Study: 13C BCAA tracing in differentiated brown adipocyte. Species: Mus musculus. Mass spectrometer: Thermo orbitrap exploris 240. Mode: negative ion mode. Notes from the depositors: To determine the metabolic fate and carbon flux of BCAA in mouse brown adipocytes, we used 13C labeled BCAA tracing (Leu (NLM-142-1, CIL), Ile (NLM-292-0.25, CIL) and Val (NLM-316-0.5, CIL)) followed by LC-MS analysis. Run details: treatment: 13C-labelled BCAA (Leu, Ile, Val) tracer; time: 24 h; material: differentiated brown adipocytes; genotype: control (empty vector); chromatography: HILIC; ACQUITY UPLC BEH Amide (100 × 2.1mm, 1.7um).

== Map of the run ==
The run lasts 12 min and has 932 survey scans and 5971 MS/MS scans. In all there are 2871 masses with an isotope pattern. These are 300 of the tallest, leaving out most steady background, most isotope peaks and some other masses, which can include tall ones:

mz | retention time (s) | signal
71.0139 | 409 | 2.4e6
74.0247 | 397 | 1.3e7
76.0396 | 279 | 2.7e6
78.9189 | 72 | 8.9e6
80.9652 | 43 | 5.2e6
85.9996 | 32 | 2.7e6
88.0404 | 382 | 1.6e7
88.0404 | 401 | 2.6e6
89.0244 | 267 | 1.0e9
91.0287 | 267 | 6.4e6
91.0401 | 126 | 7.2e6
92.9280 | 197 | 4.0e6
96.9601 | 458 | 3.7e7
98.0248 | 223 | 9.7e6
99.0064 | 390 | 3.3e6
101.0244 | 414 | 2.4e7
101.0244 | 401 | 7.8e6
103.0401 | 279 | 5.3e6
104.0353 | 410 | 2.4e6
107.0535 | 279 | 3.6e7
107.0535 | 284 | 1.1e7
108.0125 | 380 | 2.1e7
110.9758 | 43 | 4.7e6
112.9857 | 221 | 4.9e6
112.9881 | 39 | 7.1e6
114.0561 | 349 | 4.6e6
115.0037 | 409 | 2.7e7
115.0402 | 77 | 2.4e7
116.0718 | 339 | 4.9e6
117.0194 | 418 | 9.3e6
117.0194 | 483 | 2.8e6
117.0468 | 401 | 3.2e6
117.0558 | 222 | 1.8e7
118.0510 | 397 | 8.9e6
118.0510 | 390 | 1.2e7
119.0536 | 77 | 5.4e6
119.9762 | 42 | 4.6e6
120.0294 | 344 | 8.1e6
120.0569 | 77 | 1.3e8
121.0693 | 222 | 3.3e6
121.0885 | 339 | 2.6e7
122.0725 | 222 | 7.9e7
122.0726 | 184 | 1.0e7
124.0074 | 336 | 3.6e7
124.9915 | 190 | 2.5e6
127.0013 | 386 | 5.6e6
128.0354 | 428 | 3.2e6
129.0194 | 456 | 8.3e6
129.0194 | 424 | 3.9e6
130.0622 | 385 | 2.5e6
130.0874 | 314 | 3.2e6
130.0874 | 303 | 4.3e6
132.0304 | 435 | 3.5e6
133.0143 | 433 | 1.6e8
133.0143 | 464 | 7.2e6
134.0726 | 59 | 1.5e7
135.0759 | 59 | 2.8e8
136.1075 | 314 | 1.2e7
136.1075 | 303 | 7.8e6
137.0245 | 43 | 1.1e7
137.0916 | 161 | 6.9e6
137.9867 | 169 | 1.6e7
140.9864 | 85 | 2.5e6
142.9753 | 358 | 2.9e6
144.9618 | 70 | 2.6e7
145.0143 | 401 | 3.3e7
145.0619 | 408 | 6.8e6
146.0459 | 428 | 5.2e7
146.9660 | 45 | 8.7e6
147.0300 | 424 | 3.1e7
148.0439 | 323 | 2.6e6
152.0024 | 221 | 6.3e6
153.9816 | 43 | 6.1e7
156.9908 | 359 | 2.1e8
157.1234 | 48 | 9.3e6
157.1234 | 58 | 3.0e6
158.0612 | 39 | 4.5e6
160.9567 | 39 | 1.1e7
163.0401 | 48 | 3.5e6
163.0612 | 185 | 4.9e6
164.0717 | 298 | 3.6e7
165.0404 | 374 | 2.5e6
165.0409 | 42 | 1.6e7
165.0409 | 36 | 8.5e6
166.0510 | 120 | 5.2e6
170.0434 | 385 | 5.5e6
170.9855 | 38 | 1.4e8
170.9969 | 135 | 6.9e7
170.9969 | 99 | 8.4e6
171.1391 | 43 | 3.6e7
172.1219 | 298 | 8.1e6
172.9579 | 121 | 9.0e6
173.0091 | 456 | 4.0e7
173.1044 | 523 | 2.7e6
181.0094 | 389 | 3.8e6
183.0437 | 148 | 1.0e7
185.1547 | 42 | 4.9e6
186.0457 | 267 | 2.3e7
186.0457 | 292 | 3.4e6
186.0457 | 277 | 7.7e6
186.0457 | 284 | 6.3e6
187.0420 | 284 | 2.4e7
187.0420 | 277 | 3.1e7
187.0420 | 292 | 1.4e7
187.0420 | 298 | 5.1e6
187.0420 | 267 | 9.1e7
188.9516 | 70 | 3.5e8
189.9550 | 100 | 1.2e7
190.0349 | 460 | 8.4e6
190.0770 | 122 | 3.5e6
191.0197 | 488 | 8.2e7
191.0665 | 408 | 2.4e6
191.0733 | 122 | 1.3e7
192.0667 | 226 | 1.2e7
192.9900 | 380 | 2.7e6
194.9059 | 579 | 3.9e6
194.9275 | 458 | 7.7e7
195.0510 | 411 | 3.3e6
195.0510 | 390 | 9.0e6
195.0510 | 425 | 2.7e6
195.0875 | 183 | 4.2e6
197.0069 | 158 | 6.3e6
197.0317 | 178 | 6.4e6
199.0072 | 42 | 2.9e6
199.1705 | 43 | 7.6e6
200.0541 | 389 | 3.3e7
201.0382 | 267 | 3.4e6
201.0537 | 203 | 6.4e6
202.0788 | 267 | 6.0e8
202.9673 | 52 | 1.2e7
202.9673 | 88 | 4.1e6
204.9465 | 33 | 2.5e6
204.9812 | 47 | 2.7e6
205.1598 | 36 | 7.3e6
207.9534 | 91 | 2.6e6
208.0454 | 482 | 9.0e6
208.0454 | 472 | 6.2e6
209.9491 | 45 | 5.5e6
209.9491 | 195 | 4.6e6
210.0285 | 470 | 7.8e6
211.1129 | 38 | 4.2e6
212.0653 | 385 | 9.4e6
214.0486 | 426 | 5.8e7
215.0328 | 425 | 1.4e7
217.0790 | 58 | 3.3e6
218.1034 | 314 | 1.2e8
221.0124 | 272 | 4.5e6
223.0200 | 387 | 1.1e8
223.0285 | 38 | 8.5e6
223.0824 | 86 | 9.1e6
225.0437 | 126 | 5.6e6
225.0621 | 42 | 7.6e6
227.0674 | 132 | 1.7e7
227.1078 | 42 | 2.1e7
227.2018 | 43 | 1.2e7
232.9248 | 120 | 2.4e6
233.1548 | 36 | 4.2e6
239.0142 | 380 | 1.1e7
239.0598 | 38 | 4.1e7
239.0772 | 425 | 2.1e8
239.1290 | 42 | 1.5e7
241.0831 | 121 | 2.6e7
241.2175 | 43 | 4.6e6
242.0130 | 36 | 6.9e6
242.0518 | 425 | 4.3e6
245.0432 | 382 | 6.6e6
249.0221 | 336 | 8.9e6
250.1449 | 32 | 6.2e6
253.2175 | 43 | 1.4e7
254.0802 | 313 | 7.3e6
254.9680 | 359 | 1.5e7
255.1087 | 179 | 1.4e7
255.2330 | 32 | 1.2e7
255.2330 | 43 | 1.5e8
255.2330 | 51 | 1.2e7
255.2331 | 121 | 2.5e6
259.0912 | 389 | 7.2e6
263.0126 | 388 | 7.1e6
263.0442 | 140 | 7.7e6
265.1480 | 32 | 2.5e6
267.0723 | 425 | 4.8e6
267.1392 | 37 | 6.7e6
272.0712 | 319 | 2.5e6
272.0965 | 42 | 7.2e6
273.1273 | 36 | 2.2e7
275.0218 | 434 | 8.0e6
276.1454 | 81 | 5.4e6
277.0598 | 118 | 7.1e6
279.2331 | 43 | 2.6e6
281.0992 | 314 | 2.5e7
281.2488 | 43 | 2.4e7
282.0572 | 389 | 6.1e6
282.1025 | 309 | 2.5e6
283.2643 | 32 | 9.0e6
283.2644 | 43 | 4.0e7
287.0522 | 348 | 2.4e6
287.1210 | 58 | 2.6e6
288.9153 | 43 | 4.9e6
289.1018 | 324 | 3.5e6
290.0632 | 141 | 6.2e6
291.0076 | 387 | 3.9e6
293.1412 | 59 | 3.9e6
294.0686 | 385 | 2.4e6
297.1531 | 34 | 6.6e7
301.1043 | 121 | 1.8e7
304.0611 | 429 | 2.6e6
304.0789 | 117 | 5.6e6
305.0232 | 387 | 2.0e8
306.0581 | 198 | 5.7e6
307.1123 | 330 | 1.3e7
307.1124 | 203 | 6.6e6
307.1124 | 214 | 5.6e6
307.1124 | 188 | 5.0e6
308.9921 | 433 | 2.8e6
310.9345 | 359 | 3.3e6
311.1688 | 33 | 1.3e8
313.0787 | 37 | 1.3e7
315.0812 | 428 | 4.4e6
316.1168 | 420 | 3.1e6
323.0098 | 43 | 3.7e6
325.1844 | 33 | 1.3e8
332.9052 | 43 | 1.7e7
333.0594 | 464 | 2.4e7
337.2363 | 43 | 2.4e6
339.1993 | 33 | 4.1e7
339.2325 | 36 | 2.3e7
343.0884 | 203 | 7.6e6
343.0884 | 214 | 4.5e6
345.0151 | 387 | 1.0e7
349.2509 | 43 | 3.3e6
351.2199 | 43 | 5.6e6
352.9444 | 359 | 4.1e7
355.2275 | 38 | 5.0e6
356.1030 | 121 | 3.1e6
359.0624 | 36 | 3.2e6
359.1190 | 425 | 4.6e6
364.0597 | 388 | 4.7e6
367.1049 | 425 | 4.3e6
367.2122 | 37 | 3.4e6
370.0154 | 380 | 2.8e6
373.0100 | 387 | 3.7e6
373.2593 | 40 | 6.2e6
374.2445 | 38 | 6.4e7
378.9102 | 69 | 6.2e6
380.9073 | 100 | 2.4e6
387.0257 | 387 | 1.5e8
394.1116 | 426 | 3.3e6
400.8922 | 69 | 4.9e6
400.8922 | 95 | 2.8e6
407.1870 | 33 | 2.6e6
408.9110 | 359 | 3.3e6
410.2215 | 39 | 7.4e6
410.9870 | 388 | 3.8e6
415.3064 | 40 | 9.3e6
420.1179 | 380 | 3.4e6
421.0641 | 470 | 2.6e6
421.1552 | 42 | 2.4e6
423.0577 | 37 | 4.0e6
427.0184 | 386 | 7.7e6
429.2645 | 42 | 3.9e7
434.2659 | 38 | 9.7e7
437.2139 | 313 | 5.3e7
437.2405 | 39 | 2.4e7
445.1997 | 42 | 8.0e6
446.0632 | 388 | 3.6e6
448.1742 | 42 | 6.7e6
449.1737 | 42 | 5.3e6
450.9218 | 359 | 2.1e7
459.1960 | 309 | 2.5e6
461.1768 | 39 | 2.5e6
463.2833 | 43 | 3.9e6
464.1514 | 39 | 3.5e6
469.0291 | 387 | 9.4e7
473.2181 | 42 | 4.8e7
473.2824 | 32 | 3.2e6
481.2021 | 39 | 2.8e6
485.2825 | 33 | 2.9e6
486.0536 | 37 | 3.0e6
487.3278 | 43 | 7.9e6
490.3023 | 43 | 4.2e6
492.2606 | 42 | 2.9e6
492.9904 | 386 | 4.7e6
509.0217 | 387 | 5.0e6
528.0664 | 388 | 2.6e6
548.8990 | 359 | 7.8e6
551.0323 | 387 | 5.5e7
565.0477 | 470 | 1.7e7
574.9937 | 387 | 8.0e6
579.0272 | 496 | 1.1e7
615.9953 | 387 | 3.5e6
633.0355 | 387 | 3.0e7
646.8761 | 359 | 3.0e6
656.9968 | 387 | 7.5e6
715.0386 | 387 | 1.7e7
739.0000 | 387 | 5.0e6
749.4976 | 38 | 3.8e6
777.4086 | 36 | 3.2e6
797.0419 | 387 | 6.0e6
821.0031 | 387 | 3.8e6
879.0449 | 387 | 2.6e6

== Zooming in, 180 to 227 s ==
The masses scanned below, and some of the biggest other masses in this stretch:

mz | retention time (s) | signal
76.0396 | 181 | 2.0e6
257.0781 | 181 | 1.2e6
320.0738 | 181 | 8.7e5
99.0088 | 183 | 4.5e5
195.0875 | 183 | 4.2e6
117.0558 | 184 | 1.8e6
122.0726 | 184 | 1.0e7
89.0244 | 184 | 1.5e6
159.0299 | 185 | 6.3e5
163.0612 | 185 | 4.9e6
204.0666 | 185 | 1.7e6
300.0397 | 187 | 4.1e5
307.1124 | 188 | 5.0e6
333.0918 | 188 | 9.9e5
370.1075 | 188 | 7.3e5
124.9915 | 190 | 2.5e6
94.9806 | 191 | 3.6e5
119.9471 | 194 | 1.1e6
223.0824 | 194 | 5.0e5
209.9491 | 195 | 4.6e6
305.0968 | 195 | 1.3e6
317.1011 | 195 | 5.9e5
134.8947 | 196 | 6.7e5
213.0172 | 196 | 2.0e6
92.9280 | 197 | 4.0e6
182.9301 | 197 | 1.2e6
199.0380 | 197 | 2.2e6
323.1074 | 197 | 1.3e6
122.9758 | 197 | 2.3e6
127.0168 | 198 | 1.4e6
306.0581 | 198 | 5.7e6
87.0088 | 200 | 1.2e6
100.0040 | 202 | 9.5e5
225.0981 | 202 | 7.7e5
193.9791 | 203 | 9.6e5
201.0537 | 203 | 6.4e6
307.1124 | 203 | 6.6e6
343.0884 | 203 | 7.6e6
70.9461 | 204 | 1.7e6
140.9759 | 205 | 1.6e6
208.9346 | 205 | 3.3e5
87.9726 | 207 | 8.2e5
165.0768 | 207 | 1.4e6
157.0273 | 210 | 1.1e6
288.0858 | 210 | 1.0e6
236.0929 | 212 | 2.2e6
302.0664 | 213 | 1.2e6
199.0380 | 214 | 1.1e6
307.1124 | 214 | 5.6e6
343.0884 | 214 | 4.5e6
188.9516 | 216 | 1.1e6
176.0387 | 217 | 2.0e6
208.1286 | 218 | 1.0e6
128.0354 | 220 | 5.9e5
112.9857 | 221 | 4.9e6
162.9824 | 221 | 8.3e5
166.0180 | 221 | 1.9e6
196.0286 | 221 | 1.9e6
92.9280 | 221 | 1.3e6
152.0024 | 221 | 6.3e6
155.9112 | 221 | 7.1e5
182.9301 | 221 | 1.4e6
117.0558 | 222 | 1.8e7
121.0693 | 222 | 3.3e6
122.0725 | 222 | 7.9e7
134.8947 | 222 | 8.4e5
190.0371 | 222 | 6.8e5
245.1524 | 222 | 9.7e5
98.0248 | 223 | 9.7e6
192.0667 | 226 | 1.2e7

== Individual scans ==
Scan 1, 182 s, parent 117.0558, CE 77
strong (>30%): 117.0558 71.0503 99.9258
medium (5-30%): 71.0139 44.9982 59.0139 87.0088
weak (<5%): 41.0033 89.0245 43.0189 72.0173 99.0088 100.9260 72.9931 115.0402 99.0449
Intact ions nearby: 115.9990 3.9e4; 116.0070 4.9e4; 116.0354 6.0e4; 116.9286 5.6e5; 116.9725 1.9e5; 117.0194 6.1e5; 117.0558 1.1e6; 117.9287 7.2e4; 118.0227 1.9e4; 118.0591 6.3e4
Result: Peaks explained: 71.0503 C4H7O-, 71.0139 C3H3O2-. Ion formula C5H9O3-; adduct and structure open. (p = 1.00) Class: Fatty Acyls.

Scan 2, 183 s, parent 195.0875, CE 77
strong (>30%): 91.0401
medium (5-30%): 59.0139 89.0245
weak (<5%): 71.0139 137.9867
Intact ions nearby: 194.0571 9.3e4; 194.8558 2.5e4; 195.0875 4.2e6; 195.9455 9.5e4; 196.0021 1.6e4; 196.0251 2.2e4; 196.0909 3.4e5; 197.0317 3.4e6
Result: Ion formula C7H15O6-; adduct and structure open. (p = 1.00).
Chance of each structure for C7H16O6 [M-H]-:
  3-(2,3-dihydroxypropoxymethoxy)propane-1,2-diol, OCC(O)COCOCC(O)CO (0.20)
  2-(1,3-dihydroxypropan-2-yloxymethoxy)propane-1,3-diol, OCC(CO)OCOC(CO)CO (0.05)
  not listed (0.75)

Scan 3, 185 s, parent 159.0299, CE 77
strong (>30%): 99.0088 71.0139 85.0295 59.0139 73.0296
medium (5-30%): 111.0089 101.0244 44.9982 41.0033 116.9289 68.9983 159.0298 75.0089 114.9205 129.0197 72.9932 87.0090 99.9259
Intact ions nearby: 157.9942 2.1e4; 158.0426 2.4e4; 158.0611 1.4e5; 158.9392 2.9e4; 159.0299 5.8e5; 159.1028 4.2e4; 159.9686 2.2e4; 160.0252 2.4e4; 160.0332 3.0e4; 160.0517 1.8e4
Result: Fragments: 111.0089 C5H3O3-, 99.0088 C4H3O3-, 85.0295 C4H5O2-, 73.0296 C3H5O2-, 71.0139 C3H3O2-, 59.0139 C2H3O2-. Ion formula C6H7O5-; adduct and structure open. (p = 1.00)

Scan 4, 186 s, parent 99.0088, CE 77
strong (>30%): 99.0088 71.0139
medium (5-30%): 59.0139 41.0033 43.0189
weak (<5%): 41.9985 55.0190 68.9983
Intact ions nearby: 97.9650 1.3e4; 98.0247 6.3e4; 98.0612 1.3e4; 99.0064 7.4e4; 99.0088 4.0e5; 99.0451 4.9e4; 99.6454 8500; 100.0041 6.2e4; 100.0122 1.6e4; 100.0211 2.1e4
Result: Appears at about the same time as scan 3, whose fragments include this mass, so it may be a piece broken off in the ion source. From this scan alone: Ion formula C4H3O3-; adduct and structure open. (p = 1.00)

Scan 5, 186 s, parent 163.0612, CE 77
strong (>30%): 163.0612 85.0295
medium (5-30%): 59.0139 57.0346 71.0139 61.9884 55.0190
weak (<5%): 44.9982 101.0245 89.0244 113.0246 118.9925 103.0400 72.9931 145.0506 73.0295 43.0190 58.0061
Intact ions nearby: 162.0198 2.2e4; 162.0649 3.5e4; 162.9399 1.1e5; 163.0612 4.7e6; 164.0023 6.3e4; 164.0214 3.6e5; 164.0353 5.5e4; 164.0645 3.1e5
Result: Ion formula C6H11O5-; adduct and structure open. (p = 1.00)

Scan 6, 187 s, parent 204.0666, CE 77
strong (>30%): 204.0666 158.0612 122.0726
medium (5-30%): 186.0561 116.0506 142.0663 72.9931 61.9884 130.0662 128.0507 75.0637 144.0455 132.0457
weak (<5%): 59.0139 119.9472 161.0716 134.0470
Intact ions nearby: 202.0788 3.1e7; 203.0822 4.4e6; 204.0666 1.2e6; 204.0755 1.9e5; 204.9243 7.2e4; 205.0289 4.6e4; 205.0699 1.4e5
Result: Ion formula C11H10NO3-; adduct and structure open. (p = 1.00)

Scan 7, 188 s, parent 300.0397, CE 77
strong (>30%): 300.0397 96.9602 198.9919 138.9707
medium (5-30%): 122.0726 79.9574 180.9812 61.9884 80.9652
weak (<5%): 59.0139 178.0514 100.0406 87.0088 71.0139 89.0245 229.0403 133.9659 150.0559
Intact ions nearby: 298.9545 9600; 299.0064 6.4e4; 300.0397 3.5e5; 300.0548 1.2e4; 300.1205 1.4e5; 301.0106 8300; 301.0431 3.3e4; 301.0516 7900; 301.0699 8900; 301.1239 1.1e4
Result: Ion formula C8H14NO9S-; adduct and structure open. (p = 1.00)

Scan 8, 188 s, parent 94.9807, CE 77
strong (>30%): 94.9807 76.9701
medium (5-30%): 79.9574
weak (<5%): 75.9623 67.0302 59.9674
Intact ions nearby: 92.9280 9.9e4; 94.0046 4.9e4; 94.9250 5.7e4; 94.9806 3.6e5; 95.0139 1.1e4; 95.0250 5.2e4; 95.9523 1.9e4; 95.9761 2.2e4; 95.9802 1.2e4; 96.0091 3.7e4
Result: Ion formula CH3O3S-; adduct and structure open. Possibly formed in the source. (p = 0.94)

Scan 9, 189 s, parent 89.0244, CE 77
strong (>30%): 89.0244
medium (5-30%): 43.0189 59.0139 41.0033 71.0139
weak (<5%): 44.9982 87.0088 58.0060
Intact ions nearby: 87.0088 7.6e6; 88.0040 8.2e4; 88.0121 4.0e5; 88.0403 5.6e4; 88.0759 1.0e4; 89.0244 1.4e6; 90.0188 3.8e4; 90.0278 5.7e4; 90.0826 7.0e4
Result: Assigned ions: 71.0139 C3H3O2-, 59.0139 C2H3O2-, 43.0189 C2H3O-, 41.0033 C2HO-. Ion formula C3H5O3-; adduct and structure open. Possibly formed in the source. (p = 1.00)

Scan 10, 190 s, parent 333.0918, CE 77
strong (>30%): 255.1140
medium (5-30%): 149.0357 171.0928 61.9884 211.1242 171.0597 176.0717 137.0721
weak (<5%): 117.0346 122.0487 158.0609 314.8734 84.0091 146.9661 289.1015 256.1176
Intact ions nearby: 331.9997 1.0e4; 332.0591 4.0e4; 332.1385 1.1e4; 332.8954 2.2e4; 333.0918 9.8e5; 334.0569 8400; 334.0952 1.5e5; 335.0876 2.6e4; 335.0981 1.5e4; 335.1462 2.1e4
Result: Ion formula C16H17N2O4S-; adduct and structure open. (p = 0.99)

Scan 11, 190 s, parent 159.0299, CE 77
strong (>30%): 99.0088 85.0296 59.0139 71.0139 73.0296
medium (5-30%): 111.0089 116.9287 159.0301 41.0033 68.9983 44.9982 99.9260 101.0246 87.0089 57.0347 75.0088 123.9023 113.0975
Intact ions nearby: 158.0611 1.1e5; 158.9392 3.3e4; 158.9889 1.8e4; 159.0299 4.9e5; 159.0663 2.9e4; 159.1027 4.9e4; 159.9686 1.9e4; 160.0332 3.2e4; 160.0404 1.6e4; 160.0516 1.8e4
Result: Fragments: 111.0089 C5H3O3-, 99.0088 C4H3O3-, 85.0296 C4H5O2-, 73.0296 C3H5O2-, 71.0139 C3H3O2-, 59.0139 C2H3O2-. Ion formula C6H7O5-; adduct and structure open. (p = 1.00)

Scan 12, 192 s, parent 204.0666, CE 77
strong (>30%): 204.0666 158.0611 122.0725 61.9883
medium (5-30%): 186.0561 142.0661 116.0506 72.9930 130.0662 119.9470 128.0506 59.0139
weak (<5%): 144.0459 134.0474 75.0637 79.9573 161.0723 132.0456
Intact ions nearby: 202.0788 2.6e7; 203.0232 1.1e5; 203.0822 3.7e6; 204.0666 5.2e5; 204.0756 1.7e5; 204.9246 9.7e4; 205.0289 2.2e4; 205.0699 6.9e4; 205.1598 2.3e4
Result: Ion formula C11H10NO3-; adduct and structure open. (p = 1.00)

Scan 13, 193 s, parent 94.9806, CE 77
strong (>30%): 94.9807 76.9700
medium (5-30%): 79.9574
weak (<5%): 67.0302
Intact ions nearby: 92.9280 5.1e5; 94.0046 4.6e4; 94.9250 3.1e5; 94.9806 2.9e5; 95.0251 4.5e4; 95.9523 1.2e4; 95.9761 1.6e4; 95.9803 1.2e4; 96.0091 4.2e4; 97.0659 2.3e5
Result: Ion formula CH3O3S-; adduct and structure open. Possibly formed in the source. (p = 0.95)

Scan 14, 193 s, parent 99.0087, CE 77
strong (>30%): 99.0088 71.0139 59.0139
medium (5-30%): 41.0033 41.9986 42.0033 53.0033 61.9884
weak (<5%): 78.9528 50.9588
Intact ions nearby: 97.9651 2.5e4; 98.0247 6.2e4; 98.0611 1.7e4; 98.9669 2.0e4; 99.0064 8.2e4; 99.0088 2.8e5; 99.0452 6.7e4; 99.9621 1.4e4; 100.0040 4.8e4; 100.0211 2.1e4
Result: Comes out with scan 3, whose fragments include this mass, so it may be a piece formed before the scan. From this scan alone: Ion formula C4H3O3-; adduct and structure open. (p = 1.00)

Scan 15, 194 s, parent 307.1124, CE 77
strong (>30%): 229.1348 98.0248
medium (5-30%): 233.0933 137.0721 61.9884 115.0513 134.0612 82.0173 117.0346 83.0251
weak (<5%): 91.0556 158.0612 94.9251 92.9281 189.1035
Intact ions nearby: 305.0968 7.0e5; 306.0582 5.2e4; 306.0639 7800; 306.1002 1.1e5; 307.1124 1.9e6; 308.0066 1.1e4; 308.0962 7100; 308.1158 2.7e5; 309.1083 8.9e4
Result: Ion formula C15H19N2O3S-; adduct and structure open. (p = 0.93) Class: Carboxylic acids and derivatives.

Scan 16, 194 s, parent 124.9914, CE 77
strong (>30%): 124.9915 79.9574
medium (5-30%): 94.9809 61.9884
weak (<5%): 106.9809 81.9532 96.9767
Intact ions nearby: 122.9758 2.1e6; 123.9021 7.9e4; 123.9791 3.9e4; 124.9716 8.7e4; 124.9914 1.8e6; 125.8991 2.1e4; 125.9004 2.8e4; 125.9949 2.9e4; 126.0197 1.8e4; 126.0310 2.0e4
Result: Fragments: 106.9809 C2H3O3S-, 94.9809 CH3O3S-. Ion formula C2H5O4S-; adduct and structure open. (p = 1.00)

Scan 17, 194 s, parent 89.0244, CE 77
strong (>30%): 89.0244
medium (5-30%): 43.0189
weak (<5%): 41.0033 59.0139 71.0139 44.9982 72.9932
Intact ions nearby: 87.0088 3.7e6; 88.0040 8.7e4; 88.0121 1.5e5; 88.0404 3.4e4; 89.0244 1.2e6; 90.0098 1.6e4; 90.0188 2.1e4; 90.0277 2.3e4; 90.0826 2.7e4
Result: Ion formula C3H5O3-; adduct and structure open. Possibly formed in the source. (p = 1.00)

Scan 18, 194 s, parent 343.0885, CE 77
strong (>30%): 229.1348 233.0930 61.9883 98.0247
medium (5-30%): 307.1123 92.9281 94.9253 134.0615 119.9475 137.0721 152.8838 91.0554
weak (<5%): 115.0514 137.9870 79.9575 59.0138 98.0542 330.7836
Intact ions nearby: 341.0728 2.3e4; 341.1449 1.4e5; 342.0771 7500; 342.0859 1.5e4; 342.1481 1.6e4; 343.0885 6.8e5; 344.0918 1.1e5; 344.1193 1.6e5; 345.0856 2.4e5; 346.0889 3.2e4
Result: Ion formula C15H20ClN2O3S-; adduct and structure open. This ion alone may not settle the call. (p = 0.91)

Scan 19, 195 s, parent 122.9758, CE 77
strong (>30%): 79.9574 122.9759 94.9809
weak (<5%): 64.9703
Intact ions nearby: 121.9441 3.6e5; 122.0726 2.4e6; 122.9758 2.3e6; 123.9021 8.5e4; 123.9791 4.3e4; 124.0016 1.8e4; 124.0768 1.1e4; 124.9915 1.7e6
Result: Ion C2H3O4S-, likely [M-H]- of C2H4O4S; structure open. (p = 1.00). Class: Organic sulfonic acids and derivatives.
Chance of each structure for C2H4O4S [M-H]-:
  Sulfoacetaldehyde, O=CCS(=O)(=O)O (0.48)
  oxirane-2-sulfonic acid, O=S(=O)(O)C1CO1 (0.04)
  not listed (0.48)

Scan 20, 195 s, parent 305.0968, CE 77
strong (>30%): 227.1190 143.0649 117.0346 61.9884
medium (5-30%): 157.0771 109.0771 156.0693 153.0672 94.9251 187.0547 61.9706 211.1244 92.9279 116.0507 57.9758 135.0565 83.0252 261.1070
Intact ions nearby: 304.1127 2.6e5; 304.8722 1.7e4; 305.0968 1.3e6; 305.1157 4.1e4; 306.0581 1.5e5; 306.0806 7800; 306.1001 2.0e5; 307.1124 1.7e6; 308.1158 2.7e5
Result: Ion formula C15H17N2O3S-; adduct and structure open. (p = 0.95)

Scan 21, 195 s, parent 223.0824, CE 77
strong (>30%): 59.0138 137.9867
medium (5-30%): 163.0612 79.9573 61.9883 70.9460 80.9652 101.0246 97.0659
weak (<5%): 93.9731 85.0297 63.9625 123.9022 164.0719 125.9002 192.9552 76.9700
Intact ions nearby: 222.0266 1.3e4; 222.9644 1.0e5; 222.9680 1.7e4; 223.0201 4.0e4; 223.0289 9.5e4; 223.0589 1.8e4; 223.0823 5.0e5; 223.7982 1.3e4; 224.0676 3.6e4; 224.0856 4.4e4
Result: Ion formula C8H15O7-; adduct and structure open. (p = 1.00)

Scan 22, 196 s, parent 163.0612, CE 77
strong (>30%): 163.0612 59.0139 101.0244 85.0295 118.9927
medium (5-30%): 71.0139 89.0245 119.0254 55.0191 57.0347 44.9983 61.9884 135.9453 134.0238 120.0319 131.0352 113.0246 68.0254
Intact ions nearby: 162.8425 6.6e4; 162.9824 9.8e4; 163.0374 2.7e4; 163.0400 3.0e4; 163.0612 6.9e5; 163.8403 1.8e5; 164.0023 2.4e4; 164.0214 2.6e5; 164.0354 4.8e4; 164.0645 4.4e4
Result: Ion formula C6H11O5-; adduct and structure open. (p = 1.00)

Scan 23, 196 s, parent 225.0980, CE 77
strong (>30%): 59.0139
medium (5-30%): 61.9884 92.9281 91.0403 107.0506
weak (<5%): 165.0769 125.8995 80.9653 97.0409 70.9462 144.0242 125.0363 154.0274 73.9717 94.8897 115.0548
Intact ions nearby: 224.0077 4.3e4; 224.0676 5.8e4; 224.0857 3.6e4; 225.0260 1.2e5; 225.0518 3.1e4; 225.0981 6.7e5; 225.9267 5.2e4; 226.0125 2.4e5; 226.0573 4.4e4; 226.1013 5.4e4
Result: Ion formula C8H17O7-; adduct and structure open. (p = 1.00)

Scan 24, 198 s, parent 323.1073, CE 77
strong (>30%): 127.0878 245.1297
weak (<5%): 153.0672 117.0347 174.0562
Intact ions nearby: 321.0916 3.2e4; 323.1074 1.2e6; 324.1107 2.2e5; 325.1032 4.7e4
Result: Tentative composition C15H19N2O4S-. (p = 0.81).
Chance of each structure for C15H20N2O4S [M-H]-:
  CC(C)(S)C(NC(=O)CNC(=O)Cc1ccccc1)C(=O)O (in silico) (0.14)
  not listed (0.86)

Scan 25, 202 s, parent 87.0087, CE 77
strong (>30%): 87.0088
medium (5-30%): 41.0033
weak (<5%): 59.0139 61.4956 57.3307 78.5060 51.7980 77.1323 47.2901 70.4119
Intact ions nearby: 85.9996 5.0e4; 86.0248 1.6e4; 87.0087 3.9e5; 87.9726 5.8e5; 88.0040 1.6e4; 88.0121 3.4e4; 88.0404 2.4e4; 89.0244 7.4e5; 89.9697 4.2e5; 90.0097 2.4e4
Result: Mass differences fit CO to 59.0139, CH2O2 to 41.0033. Peaks explained: 59.0139 C2H3O2-, 41.0033 C2HO-. Ion formula C3H3O3-; adduct and structure open.

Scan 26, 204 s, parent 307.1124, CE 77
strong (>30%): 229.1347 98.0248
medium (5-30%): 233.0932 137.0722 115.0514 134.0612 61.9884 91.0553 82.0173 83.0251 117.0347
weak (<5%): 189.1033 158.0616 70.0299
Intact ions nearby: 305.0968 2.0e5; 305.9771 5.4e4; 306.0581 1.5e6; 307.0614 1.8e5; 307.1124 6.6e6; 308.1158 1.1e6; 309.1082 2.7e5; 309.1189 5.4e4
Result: Comes out with scan 18, whose fragments include this mass, so it may be a piece formed before the scan. From this scan alone: Fragments: 233.0932 C12H13N2O3-, 229.1347 C14H17N2O-, 98.0248 C4H4NO2-. Ion formula C15H19N2O3S-; adduct and structure open. (p = 0.93)

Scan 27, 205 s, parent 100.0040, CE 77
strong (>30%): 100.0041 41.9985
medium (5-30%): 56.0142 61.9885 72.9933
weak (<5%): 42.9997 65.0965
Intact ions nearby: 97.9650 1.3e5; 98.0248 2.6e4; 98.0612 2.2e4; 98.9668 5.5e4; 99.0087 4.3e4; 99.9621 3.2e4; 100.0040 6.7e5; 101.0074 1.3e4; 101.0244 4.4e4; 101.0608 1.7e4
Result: Ion formula C3H2NO3-; adduct and structure open. (p = 1.00)

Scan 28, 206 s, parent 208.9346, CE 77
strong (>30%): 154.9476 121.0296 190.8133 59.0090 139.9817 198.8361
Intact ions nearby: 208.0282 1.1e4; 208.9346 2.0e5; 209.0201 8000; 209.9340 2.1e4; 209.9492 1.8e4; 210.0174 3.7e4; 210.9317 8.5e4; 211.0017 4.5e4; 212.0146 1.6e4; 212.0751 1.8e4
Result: Reads as inorganic or metal-containing ion. (p = 0.65)

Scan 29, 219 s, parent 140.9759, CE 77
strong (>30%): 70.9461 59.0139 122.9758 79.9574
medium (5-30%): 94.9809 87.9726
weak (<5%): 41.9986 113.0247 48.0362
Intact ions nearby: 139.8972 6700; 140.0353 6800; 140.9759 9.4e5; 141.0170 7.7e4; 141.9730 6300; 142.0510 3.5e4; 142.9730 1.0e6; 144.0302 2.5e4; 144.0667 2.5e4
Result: Reads as inorganic or metal-containing ion. (p = 0.80)

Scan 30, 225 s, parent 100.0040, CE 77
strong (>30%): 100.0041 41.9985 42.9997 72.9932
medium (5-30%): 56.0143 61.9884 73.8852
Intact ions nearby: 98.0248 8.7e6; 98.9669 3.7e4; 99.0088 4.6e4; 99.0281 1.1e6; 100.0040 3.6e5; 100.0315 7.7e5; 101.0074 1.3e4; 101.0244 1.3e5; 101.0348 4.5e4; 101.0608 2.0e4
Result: Fragments: 72.9932 C2HO3-, 56.0143 C2H2NO-, 41.9985 CNO-. Ion formula C3H2NO3-; adduct and structure open. (p = 0.99)

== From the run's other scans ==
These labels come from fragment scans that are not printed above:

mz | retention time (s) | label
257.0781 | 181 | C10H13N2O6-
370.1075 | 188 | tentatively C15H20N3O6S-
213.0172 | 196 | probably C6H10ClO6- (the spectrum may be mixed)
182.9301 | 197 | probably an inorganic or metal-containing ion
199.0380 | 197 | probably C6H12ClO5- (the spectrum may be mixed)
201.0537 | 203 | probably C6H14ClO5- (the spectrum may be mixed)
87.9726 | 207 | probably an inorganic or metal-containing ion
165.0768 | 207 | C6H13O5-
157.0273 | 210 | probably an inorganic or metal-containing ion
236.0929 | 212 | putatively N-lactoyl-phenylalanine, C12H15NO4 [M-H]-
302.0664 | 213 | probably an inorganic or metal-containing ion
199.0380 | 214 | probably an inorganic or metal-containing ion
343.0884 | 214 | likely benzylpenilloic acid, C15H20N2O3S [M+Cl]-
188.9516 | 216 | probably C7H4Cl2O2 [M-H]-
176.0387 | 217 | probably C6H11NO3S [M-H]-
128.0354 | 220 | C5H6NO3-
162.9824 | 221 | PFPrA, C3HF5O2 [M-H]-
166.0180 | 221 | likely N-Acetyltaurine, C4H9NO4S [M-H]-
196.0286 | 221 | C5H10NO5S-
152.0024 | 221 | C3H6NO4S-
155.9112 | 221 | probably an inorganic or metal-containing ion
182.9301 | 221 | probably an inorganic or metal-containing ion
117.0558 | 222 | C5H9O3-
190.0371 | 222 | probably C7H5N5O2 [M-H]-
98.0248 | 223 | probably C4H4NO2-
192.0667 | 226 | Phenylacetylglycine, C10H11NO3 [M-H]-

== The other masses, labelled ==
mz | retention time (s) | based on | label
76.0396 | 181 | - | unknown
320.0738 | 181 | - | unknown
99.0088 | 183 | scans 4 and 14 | C4H3O3-
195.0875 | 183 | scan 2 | C7H15O6-
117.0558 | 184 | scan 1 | C5H9O3-
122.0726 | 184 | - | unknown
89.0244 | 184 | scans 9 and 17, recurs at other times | C3H5O3- (perhaps background, or a peak's tail)
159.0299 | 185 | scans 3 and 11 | C6H7O5-
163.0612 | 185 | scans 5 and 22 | C6H11O5-
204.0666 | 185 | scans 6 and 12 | C11H10NO3-
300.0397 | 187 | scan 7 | C8H14NO9S-
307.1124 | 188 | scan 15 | C15H19N2O3S-
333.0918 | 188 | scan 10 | C16H17N2O4S-
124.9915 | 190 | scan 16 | C2H5O4S-
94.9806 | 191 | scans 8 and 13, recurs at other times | probably CH3O3S- (perhaps background, or a peak's tail)
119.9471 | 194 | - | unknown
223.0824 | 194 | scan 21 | C8H15O7-
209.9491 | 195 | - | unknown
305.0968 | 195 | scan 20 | C15H17N2O3S-
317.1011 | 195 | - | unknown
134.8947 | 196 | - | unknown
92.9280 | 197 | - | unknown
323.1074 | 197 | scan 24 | tentatively C15H19N2O4S-
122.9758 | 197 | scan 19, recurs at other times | probably C2H4O4S [M-H]- (perhaps background, or a peak's tail)
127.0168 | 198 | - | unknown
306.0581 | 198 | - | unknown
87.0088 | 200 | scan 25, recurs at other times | probably C3H3O3- (perhaps background, or a peak's tail)
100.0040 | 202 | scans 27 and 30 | C3H2NO3-
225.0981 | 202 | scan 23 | C8H17O7-
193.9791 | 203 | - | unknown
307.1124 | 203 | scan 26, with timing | C15H19N2O3S-, probably an in-source fragment of the molecule that gives 343.0884 (C15H20ClN2O3S-)
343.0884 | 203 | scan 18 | probably C15H20ClN2O3S-
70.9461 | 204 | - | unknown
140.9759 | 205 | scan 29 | probably an inorganic or metal-containing ion
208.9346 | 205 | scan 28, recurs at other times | probably an inorganic or metal-containing ion (perhaps background, or a peak's tail)
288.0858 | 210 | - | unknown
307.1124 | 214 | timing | probably [M-H]- of the molecule that gives 343.0884 (likely benzylpenilloic acid)
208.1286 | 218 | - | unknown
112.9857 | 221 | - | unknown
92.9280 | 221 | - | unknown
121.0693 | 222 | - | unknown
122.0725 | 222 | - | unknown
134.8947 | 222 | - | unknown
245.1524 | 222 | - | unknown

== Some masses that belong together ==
- At 214 s, 2 masses probably come from one molecule, likely benzylpenilloic acid (C15H20N2O3S): 343.0884 [M+Cl]- and 307.1124 [M-H]-.